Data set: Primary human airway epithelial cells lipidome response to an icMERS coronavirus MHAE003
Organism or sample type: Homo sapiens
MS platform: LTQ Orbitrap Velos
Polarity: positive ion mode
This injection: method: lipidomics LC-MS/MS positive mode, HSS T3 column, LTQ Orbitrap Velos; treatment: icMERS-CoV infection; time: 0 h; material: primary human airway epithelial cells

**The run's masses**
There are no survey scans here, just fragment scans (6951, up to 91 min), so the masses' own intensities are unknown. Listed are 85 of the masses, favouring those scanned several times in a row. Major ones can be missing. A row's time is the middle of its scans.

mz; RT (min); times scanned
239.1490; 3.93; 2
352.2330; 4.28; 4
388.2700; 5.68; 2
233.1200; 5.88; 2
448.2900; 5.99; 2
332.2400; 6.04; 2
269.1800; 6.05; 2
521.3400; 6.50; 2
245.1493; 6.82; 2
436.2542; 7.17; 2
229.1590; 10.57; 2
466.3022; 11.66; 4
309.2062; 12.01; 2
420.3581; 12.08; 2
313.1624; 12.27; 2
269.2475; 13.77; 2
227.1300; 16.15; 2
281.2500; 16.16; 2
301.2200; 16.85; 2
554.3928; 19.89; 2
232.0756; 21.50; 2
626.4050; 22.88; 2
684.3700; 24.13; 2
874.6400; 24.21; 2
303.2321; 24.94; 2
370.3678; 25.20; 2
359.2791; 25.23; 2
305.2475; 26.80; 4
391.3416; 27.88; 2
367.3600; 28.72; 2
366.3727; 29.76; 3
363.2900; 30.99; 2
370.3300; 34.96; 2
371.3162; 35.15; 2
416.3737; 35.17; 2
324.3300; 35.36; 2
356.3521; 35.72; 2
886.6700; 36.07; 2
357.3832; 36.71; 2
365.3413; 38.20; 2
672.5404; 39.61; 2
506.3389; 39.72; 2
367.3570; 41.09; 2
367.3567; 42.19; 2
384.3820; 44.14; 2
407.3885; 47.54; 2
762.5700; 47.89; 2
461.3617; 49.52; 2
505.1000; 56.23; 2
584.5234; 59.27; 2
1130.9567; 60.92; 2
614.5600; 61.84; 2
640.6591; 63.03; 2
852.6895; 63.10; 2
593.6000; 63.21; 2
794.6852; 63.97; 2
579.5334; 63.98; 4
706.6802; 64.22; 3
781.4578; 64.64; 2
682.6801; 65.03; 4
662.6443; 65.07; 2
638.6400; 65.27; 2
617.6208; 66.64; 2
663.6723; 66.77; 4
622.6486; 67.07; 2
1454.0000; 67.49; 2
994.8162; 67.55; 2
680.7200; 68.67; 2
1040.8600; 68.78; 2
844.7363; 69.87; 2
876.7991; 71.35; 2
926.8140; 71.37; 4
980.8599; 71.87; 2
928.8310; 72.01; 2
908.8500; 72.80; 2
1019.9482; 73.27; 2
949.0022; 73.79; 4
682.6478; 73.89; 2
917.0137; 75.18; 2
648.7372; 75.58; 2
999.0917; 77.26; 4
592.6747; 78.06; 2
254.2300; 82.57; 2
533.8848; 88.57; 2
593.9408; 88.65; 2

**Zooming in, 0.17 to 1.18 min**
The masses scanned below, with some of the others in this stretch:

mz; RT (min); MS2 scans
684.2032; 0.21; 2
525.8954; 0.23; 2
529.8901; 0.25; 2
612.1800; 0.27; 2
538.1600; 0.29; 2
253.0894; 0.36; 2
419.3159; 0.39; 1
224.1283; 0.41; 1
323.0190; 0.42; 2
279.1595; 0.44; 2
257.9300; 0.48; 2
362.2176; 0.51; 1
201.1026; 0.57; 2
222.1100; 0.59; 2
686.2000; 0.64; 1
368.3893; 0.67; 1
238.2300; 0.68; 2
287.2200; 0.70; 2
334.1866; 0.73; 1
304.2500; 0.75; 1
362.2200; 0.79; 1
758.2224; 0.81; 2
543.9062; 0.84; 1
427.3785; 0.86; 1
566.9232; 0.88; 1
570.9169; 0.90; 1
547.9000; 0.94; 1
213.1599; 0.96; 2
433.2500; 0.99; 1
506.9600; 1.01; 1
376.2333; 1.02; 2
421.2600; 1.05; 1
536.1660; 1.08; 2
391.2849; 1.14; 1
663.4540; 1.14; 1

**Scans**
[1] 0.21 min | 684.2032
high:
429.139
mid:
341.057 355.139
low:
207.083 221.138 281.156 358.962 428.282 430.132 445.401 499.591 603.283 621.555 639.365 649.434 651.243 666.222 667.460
Reads as siloxane background ion. A better scan would help confirm this. (p = 0.93)

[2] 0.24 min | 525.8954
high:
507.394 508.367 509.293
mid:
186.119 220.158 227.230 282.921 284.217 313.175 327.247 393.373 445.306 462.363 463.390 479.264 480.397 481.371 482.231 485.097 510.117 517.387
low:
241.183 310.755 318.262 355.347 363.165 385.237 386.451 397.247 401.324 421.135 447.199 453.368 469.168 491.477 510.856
Reads as inorganic or metal-containing ion. A better scan would help confirm this. (p = 0.78)

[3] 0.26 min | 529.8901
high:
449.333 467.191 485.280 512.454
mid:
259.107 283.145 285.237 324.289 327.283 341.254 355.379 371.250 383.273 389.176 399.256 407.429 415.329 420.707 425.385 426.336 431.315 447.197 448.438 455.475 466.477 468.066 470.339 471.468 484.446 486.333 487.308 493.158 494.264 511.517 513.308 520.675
Reads as inorganic or metal-containing ion. A better scan would help confirm this. (p = 0.78)

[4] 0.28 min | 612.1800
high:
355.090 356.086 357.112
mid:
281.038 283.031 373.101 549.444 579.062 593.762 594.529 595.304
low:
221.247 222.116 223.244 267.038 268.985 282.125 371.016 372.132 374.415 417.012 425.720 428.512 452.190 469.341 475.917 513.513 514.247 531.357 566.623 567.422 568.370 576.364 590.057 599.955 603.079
Reads as siloxane background ion. A better scan would help confirm this. (p = 0.88)

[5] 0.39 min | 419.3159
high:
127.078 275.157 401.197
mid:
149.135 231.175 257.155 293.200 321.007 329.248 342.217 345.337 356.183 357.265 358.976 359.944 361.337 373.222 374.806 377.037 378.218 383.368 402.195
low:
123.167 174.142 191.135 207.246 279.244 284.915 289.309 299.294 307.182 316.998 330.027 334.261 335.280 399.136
Best ion formula, uncertain: C26H43O4+. Much of the strong signal is not assigned to this ion.

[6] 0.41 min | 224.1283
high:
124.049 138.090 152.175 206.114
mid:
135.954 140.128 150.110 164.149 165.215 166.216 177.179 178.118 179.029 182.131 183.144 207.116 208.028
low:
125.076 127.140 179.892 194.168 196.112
Composition C12H18NO3+; not identified further. Much of the strong signal is not assigned to this ion.

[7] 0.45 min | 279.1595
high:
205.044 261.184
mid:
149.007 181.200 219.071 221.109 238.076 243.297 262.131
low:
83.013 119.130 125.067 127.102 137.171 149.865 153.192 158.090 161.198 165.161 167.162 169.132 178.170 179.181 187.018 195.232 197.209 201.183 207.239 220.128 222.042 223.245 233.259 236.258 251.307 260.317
Best ion formula, uncertain: C16H23O4+. A better scan would help confirm this. Much of the strong signal is not assigned to this ion.

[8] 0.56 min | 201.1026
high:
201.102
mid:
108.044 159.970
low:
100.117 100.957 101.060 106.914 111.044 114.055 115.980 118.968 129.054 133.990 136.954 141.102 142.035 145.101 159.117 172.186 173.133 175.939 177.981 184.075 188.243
[M+H]+ of C12H12N2O; a weak lead is 4,4`-Oxydianiline, Nc1ccc(Oc2ccc(N)cc2)cc1 or something close to it.

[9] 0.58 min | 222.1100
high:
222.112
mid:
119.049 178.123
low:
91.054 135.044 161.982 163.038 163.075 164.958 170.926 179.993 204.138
Likely formula C12H15NO3 ([M+H]+, ion C12H16NO3+). (p = 0.87).
Peaks: 119.049 = C8H7O+ loss of C4H9NO2; 163.038 = C9H7O3+ loss of C3H9N; 163.075 = C10H11O2+ loss of C2H5NO; 178.123 = C11H16NO+ loss of CO2; 222.112 = precursor

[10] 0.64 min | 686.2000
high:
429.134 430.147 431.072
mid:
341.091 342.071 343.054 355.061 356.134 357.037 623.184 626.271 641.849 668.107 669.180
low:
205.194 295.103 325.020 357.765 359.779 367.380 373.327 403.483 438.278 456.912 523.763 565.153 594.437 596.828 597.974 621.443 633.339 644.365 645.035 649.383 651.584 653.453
Reads as siloxane background ion. A better scan would help confirm this. (p = 0.93)

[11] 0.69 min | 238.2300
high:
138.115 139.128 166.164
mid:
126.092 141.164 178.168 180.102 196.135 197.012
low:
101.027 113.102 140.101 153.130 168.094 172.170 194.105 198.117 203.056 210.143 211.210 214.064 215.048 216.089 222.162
Low-mass fragments fit 141.164 C10H21+. No formula scored well. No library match.

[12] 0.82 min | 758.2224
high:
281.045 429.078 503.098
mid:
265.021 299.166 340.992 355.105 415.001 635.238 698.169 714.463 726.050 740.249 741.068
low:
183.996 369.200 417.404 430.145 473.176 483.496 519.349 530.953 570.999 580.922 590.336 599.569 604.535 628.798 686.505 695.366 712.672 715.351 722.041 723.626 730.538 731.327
Reads as siloxane background ion. A better scan would help confirm this. (p = 0.93)

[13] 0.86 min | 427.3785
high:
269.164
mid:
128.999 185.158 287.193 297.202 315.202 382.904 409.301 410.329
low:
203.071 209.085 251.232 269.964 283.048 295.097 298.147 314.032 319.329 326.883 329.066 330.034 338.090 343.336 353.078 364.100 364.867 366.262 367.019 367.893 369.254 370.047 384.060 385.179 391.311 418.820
Best ion formula, uncertain: C26H51O4+. A better scan would help confirm this. Much of the strong signal is not assigned to this ion.

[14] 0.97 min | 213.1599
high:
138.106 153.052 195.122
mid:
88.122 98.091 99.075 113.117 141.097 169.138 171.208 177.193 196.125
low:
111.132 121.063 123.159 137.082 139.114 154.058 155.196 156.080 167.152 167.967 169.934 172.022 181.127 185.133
Composition C11H21N2O2+; not identified further. A better scan would help confirm this. Much of the strong signal is not assigned to this ion.

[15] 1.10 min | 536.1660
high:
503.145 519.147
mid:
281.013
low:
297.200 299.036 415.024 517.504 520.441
Reads as siloxane background ion. A better scan would help confirm this. (p = 0.93)

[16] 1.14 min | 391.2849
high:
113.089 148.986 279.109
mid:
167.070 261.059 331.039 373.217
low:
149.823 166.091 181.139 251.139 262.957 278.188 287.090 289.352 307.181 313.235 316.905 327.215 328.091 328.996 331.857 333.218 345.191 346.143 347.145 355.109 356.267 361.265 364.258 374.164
Best ion formula, uncertain: C24H39O4+. A better scan would help confirm this. Much of the strong signal is not assigned to this ion.

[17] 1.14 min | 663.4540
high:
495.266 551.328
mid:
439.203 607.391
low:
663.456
Likely Tris(2,4-di-tert-butylphenyl)phosphate, CC(C)(C)c1ccc(OP(=O)(Oc2ccc(C(C)(C)C)cc2C(C)(C)C)Oc2ccc(C(C)(C)C)cc2C(C)(C)C)c(C(C)(C)C)c1 (C42H63O4P, [M+H]+). (p = 0.80). Class: Organic phosphoric acids and derivatives.
Peaks: 439.203 = C26H32O4P+; 495.266 = C30H40O4P+ loss of C12H24; 551.328 = C34H48O4P+ loss of C8H16; 607.391 = C38H56O4P+ loss of C4H8; 663.456 = precursor
Candidates for C42H63O4P [M+H]+, with the chance of each: 80% Tris(2,4-di-tert-butylphenyl)phosphate, CC(C)(C)c1ccc(OP(=O)(Oc2ccc(C(C)(C)C)cc2C(C)(C)C)Oc2ccc(C(C)(C)C)cc2C(C)(C)C)c(C(C)(C)C)c1; 4% tris(3,5-ditert-butylphenyl) phosphate, CC(C)(C)c1cc(OP(=O)(Oc2cc(C(C)(C)C)cc(C(C)(C)C)c2)Oc2cc(C(C)(C)C)cc(C(C)(C)C)c2)cc(C(C)(C)C)c1; 16% not listed

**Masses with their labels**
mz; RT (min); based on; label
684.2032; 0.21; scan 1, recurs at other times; probably a siloxane background ion (perhaps background, or a peak's tail)
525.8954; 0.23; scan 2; probably an inorganic or metal-containing ion
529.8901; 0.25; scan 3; probably an inorganic or metal-containing ion
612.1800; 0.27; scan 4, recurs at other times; probably a siloxane background ion (perhaps background, or a peak's tail)
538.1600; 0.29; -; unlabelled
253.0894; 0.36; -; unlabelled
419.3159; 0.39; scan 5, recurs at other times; tentatively C26H43O4+ (the spectrum may be mixed) (perhaps background, or a peak's tail)
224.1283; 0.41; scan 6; probably C12H18NO3+ (the spectrum may be mixed)
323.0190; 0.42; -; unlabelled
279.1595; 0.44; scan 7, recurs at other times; tentatively C16H23O4+ (the spectrum may be mixed) (perhaps background, or a peak's tail)
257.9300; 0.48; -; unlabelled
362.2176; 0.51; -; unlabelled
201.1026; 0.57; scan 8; tentatively 4,4`-Oxydianiline or an isomer, C12H12N2O [M+H]+, usually a lab contaminant
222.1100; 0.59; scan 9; probably C12H15NO3 [M+H]+
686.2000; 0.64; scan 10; probably a siloxane background ion
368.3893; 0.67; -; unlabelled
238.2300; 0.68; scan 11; unlabelled
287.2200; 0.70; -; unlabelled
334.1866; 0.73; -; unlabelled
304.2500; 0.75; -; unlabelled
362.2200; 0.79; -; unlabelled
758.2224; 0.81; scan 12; probably a siloxane background ion
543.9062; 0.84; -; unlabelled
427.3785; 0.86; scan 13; tentatively C26H51O4+ (the spectrum may be mixed)
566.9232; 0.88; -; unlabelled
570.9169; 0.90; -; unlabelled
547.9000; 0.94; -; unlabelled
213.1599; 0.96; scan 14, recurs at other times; probably C11H21N2O2+ (the spectrum may be mixed) (perhaps background, or a peak's tail)
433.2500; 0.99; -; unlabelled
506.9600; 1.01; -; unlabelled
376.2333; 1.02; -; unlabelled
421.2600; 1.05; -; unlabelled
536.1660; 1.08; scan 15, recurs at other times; probably a siloxane background ion (perhaps background, or a peak's tail)
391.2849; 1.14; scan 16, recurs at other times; tentatively C24H39O4+ (the spectrum may be mixed) (perhaps background, or a peak's tail)
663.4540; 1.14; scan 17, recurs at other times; likely Tris(2,4-di-tert-butylphenyl)phosphate, C42H63O4P [M+H]+, usually a lab contaminant (perhaps background, or a peak's tail)